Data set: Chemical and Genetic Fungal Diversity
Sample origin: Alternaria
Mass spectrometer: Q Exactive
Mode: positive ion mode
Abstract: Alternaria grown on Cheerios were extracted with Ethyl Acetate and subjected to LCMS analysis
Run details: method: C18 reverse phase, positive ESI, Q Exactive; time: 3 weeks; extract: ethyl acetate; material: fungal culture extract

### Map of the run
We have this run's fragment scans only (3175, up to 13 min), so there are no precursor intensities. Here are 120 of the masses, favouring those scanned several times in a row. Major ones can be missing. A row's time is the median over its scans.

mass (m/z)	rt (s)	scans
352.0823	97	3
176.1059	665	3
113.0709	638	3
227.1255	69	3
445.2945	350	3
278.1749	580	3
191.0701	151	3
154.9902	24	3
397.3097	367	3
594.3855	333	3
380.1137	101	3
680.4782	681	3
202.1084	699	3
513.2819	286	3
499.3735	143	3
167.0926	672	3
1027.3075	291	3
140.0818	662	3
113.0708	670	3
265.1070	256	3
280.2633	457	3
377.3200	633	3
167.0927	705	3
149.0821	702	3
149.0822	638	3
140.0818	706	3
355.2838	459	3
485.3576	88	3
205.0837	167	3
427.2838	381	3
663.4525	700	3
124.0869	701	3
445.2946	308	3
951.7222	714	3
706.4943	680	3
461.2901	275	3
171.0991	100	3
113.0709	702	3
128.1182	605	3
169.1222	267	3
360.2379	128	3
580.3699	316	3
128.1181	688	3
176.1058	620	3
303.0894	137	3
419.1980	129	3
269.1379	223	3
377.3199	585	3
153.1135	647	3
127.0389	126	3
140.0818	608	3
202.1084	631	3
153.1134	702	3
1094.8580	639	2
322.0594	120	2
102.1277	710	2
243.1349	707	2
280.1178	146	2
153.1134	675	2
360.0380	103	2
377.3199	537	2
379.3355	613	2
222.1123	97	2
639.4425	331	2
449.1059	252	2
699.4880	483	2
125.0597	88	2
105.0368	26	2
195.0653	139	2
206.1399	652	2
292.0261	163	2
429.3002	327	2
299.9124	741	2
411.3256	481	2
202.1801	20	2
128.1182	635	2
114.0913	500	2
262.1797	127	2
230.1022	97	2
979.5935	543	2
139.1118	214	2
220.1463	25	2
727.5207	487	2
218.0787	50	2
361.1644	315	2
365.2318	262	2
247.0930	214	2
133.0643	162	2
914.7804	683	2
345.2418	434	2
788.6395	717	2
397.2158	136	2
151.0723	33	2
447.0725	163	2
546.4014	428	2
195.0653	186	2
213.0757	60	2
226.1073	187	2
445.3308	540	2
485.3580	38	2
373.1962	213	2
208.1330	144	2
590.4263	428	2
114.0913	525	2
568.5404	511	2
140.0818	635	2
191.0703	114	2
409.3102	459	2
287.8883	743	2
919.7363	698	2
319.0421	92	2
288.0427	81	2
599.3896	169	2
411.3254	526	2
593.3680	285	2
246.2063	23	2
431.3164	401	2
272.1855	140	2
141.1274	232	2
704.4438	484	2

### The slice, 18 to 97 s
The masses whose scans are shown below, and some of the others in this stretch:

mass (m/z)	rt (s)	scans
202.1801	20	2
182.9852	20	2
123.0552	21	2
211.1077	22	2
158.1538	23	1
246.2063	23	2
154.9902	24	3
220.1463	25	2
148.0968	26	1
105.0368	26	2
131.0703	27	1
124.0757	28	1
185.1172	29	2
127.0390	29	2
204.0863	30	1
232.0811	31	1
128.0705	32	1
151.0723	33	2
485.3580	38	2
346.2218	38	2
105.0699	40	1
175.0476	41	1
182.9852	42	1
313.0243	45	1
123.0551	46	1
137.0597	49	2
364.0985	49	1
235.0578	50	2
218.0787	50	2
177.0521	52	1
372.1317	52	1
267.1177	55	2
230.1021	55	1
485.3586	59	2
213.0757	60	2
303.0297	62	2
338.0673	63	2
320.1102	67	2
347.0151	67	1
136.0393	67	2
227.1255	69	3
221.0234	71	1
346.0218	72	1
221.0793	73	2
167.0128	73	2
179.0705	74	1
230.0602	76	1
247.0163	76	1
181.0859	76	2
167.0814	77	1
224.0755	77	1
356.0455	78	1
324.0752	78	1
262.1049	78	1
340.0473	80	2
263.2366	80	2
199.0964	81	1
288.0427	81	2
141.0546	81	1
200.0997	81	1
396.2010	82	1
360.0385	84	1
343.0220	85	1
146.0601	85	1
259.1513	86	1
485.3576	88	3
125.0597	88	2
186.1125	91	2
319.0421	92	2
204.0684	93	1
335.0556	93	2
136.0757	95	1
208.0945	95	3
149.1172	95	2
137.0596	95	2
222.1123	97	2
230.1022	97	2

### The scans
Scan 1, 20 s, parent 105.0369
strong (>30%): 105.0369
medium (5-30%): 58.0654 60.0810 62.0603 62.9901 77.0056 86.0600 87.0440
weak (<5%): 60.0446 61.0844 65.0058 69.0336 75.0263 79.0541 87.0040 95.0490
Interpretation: C4H9OS+; most likely C4H8OS as [M+H]+. No structure assigned.

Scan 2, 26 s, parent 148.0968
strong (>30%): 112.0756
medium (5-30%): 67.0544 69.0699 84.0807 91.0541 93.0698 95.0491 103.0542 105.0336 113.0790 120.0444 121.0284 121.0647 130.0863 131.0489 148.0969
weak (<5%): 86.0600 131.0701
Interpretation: Composition C6H14NO3+; not identified further.
Peak assignments:
148.0969 = C6H14NO3+ precursor
131.0701 = C6H11O3+
130.0863 = C6H12NO2+
112.0756 = C6H10NO+
95.0491 = C6H7O+
86.0600 = C4H8NO+
84.0807 = C5H10N+
69.0699 = C5H9+
67.0544 = C5H7+

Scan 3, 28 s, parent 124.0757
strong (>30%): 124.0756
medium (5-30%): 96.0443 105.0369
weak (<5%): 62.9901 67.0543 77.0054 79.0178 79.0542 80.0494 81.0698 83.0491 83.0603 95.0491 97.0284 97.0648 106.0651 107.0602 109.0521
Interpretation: C7H10NO+; most likely C7H9NO as [M+H]+. No structure assigned.
Peak assignments:
124.0756 = C7H10NO+ precursor
109.0521 = C6H7NO+•
106.0651 = C7H8N+
97.0648 = C6H9O+
96.0443 = C5H6NO+
95.0491 = C6H7O+
83.0491 = C5H7O+
81.0698 = C6H9+
80.0494 = C5H6N+
79.0542 = C6H7+
79.0178 = C5H3O+
67.0543 = C5H7+
Candidates for C7H9NO [M+H]+, with the chance of each:
2-Amino-4-methylphenol, Cc1ccc(O)c(N)c1, p=34%
4-hydroxy-6-methylaniline, Cc1cc(O)ccc1N, p=11%
5-methyl-4H-azepin-6-ol, CC1=C(O)C=NC=CC1, p=4%
not listed, p=51%

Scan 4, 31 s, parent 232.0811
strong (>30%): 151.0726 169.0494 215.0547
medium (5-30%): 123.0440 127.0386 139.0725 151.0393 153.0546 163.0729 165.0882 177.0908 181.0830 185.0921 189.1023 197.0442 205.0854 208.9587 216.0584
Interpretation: C9H14NO6+; most likely C9H10O6 as [M+NH4]+. No structure assigned.
Peak assignments:
215.0547 = C9H11O6+
197.0442 = C9H9O5+
169.0494 = C8H9O4+
153.0546 = C8H9O3+
151.0393 = C8H7O3+
127.0386 = C6H7O3+
123.0440 = C7H7O2+

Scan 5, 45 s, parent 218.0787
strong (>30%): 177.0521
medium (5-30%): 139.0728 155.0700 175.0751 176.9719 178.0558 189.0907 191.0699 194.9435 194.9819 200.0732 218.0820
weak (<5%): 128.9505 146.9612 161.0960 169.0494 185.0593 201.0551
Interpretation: C10H13NNaO3+; most likely C10H13NO3 as [M+Na]+. No structure assigned.
Peak assignments:
177.0521 = C8H10NaO3+
155.0700 = C8H11O3+

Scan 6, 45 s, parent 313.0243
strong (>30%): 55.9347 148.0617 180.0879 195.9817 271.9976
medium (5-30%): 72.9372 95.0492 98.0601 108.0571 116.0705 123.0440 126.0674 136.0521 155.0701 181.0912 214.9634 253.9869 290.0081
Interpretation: Reads as iron adduct ion (FeC11H15NO6+).

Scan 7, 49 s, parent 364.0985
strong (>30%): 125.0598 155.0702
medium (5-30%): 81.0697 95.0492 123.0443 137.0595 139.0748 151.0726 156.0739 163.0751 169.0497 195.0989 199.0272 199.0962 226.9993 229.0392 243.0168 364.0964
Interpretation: Fragments with one fitting formula: 169.0497 C8H9O4+, 155.0702 C8H11O3+, 125.0598 C7H9O2+, 123.0443 C7H7O2+, 95.0492 C6H7O+, 81.0697 C6H9+. No confident formula. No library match.

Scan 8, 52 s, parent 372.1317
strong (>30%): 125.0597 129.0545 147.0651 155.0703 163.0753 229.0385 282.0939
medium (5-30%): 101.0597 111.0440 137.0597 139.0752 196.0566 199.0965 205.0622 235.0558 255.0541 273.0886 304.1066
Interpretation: Fragments with one fitting formula: 155.0703 C8H11O3+, 147.0651 C6H11O4+, 139.0752 C8H11O2+, 137.0597 C8H9O2+, 129.0545 C6H9O3+, 125.0597 C7H9O2+, 111.0440 C6H7O2+, 101.0597 C5H9O2+. No confident formula. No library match.

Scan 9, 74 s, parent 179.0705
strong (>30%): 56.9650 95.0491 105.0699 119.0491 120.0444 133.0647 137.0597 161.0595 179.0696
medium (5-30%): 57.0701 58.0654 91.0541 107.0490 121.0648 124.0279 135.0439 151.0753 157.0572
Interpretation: C10H11O3+; most likely C10H10O3 as [M+H]+. No structure assigned.
Peak assignments:
179.0696 = C10H11O3+ precursor
161.0595 = C10H9O2+
151.0753 = C9H11O2+
137.0597 = C8H9O2+
135.0439 = C8H7O2+
133.0647 = C9H9O+
121.0648 = C8H9O+
119.0491 = C8H7O+
107.0490 = C7H7O+
105.0699 = C8H9+
95.0491 = C6H7O+
91.0541 = C7H7+

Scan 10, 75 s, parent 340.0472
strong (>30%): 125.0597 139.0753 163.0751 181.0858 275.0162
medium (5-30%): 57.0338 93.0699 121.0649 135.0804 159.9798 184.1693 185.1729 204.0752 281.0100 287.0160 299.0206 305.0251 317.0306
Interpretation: Fragments with one fitting formula: 139.0753 C8H11O2+, 135.0804 C9H11O+, 125.0597 C7H9O2+, 121.0649 C8H9O+, 93.0699 C7H9+, 57.0338 C3H5O+. No confident formula. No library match.

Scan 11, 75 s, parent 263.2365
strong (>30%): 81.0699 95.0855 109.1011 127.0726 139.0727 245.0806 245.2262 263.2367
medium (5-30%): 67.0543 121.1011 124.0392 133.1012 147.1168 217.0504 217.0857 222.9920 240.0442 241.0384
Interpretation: Composition C18H31O+; not identified further.
Peak assignments:
263.2367 = C18H31O+ precursor
245.2262 = C18H29+
147.1168 = C11H15+
133.1012 = C10H13+
121.1011 = C9H13+
109.1011 = C8H13+
95.0855 = C7H11+
81.0699 = C6H9+
67.0543 = C5H7+
Candidates for C18H30O [M+H]+, with the chance of each:
2,4,6-Tri-tert-butylphenol, CC(C)(C)c1cc(C(C)(C)C)c(O)c(C(C)(C)C)c1, p=6%
not listed, p=94%

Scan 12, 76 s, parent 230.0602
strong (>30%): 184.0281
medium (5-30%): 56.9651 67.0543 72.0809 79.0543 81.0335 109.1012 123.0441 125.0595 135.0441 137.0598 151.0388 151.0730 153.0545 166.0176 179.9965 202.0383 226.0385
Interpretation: Fragments with one fitting formula: 153.0545 C8H9O3+, 137.0598 C8H9O2+, 125.0595 C7H9O2+, 123.0441 C7H7O2+, 81.0335 C5H5O+, 79.0543 C6H7+, 72.0809 C4H10N+, 67.0543 C5H7+. No confident formula. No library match.

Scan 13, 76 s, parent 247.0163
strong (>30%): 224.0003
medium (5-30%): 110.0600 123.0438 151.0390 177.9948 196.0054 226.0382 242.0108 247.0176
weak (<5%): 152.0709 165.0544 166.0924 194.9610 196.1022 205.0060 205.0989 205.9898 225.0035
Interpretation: Likely metal adduct ion.

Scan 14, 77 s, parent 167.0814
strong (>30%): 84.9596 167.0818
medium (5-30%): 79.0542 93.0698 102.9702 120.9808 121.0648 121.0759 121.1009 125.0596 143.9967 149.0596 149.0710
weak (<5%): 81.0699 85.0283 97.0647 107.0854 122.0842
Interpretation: C8H11N2O2+; most likely C8H10N2O2 as [M+H]+. No structure assigned.

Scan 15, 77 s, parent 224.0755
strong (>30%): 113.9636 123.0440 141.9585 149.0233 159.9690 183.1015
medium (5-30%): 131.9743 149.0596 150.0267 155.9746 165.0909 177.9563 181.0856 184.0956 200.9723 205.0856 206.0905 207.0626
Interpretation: Fragments with one fitting formula: 165.0909 C10H13O2+, 123.0440 C7H7O2+. No confident formula. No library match.

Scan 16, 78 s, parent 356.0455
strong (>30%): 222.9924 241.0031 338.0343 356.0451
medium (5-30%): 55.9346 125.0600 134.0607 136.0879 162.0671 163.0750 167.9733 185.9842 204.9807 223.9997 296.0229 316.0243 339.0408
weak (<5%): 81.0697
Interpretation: Best ion formula, uncertain: C16H16Cl2NO4+.
Peak assignments:
356.0451 = C16H16Cl2NO4+ precursor
338.0343 = C16H14Cl2NO3+
296.0229 = C14H12Cl2NO2+
241.0031 = C8H11Cl2O4+
222.9924 = C8H9Cl2O3+
204.9807 = C8H7Cl2O2+
163.0750 = C10H11O2+
134.0607 = C8H8NO+
125.0600 = C7H9O2+
81.0697 = C6H9+

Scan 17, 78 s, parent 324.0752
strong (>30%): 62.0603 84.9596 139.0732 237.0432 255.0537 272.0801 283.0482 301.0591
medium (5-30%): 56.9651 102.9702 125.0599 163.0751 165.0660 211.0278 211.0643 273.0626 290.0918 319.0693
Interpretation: Reads as calcium adduct ion (CaC13H18NO6+).

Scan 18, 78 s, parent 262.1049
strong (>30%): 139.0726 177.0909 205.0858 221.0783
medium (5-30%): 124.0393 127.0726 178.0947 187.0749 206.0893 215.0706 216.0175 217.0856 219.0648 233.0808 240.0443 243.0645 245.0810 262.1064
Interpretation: Composition C12H17NNaO4+; not identified further. This ion alone may not settle the call.
Peak assignments:
262.1064 = C12H17NNaO4+ precursor
221.0783 = C10H14NaO4+
205.0858 = C12H13O3+
187.0749 = C12H11O2+
177.0909 = C11H13O2+
139.0726 = C6H12NaO2+
127.0726 = C5H12NaO2+
124.0393 = C6H6NO2+

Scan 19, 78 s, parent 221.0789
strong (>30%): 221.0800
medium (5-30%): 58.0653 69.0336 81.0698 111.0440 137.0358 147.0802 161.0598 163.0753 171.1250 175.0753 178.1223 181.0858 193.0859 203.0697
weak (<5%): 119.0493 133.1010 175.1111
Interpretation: The ion at 111.0440 would be the monomer if this is a proton-bound dimer. Fragments with one fitting formula: 133.1010 C10H13+, 111.0440 C6H7O2+, 81.0698 C6H9+, 69.0336 C4H5O+, 58.0653 C3H8N+. No confident formula. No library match.

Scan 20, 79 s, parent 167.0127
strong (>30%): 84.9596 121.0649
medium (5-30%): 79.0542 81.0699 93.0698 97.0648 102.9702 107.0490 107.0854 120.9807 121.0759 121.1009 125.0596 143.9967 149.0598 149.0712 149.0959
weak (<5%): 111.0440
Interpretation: Likely inorganic or metal-containing ion. This scan alone may not settle the call.

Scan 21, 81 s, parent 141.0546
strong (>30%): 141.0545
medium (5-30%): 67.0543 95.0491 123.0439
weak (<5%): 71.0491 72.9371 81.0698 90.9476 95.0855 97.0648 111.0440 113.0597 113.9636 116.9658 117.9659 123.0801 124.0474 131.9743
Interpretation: C7H9O3+; most likely C7H8O3 as [M+H]+. No structure assigned.
Peak assignments:
141.0545 = C7H9O3+ precursor
123.0439 = C7H7O2+
113.0597 = C6H9O2+
111.0440 = C6H7O2+
97.0648 = C6H9O+
95.0491 = C6H7O+
71.0491 = C4H7O+
67.0543 = C5H7+

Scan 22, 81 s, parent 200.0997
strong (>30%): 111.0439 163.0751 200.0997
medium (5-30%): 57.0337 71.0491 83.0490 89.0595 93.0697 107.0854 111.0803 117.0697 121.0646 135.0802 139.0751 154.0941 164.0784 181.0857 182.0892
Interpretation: C10H15O4+; most likely C10H14O4 as [M+H]+. No structure assigned. What was isolated is the M+1 isotope of that ion.

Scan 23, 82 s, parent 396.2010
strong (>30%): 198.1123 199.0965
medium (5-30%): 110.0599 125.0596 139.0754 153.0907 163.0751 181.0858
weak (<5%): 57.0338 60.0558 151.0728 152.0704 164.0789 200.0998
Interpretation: Fragments with one fitting formula: 139.0754 C8H11O2+, 125.0596 C7H9O2+, 110.0599 C6H8NO+. No confident formula. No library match.

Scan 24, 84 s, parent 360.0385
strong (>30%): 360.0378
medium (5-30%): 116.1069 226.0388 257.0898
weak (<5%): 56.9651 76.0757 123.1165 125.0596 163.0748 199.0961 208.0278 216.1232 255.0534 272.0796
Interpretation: Fragments with one fitting formula: 125.0596 C7H9O2+, 123.1165 C9H15+, 116.1069 C6H14NO+, 76.0757 C3H10NO+. No confident formula. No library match.

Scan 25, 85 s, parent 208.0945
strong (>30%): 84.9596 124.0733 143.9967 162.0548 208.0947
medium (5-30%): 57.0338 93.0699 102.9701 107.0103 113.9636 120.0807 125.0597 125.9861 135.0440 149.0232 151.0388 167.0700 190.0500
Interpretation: Composition C9H15NNaO3+; not identified further. This ion alone may not settle the call.

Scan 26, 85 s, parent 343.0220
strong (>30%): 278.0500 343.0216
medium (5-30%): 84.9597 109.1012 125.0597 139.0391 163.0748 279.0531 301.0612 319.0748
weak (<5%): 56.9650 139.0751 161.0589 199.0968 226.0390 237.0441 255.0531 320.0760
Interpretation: Reads as calcium adduct ion (CaC8H16N2O8Cl+).

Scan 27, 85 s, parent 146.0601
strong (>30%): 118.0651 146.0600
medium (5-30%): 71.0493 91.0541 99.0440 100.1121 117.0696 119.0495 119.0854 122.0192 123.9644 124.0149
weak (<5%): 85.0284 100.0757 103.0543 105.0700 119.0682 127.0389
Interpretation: Best ion formula, uncertain: C9H8NO+.

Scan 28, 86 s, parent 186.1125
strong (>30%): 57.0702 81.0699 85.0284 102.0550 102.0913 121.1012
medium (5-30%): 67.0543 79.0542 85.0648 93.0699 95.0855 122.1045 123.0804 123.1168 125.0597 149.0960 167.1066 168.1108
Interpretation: C9H16NO3+; most likely C9H15NO3 as [M+H]+. No structure assigned.
Peak assignments:
125.0597 = C7H9O2+
123.0804 = C8H11O+
102.0913 = C5H12NO+
102.0550 = C4H8NO2+
95.0855 = C7H11+
93.0699 = C7H9+
85.0648 = C5H9O+
85.0284 = C4H5O2+
81.0699 = C6H9+
79.0542 = C6H7+
67.0543 = C5H7+
57.0702 = C4H9+
Candidates for C9H15NO3 [M+H]+, with the chance of each:
CC(=O)CC(=O)NC(=O)CC(C)C (in silico), p=7%
2-methyl-N-(3-oxobutanoyl)butanamide, CCC(C)C(=O)NC(=O)CC(C)=O, p=6%
N-(3-oxobutanoyl)pentanamide, CCCCC(=O)NC(=O)CC(C)=O, p=4%
not listed, p=83%

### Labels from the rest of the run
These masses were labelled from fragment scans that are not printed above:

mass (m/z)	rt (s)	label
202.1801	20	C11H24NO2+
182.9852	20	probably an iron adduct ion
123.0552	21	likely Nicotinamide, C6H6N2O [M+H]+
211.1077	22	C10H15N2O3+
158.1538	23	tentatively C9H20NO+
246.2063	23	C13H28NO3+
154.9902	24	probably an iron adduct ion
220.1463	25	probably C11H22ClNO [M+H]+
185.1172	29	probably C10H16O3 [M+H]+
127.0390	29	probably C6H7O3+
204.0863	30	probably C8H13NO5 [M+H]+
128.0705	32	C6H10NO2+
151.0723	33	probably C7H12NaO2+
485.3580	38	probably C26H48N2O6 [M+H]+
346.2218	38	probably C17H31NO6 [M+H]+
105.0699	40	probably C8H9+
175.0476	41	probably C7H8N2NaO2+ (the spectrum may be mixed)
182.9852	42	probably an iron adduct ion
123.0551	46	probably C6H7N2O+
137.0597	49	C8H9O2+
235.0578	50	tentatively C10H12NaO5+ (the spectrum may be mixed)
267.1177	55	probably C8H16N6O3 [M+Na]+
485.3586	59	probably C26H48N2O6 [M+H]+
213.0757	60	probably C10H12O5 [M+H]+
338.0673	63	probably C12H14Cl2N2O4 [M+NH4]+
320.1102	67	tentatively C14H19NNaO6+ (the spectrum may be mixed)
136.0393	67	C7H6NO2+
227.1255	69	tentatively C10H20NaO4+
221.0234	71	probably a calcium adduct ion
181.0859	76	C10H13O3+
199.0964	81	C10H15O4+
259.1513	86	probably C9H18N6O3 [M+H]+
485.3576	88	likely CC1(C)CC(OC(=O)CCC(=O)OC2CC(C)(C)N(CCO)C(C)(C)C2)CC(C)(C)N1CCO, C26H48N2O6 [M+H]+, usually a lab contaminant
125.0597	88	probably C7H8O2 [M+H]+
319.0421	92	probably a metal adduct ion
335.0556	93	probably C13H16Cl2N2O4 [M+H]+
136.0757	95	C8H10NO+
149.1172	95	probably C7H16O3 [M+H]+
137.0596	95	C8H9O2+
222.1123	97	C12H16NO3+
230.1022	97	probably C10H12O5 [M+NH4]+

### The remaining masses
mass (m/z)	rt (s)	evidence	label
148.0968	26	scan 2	C6H14NO3+
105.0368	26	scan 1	probably C4H8OS [M+H]+
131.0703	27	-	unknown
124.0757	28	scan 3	probably C7H9NO [M+H]+
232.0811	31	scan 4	probably C9H10O6 [M+NH4]+
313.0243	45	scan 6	probably an iron adduct ion
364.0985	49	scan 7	unknown
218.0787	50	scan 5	probably C10H13NO3 [M+Na]+
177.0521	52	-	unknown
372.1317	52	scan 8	unknown
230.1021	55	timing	probably [M+NH4]+ of the molecule that gives 213.0757 (C10H12O5)
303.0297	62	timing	probably [M+H-H2O]+ of the molecule that gives 338.0673 (C12H14Cl2N2O4)
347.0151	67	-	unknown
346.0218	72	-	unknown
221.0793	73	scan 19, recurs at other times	unknown (perhaps background, or a peak's tail)
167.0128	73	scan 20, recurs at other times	probably an inorganic or metal-containing ion (perhaps background, or a peak's tail)
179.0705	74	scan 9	probably C10H10O3 [M+H]+
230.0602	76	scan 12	unknown
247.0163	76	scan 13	probably a metal adduct ion
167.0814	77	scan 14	probably C8H10N2O2 [M+H]+
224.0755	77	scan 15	unknown
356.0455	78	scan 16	tentatively C16H16Cl2NO4+
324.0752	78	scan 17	probably a calcium adduct ion
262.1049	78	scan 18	probably C12H17NNaO4+
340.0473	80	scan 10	unknown
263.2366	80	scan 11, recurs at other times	C18H31O+ (perhaps background, or a peak's tail)
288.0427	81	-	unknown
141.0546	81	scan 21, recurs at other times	probably C7H8O3 [M+H]+ (perhaps background, or a peak's tail)
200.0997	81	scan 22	perhaps an isotope peak of C10H15O4+
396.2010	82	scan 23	unknown
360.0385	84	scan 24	unknown
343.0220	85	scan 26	probably a calcium adduct ion
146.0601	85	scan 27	tentatively C9H8NO+
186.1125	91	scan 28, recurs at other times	probably C9H15NO3 [M+H]+ (perhaps background, or a peak's tail)
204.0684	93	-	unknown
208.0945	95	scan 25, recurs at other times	probably C9H15NNaO3+ (perhaps background, or a peak's tail)

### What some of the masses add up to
- At 60 s, 2 masses probably come from one molecule, C10H12O5: 213.0757 [M+H]+ and 230.1021 [M+NH4]+.
- At 63 s, 2 masses probably come from one molecule, C12H14Cl2N2O4: 338.0673 [M+NH4]+ and 303.0297 [M+H-H2O]+.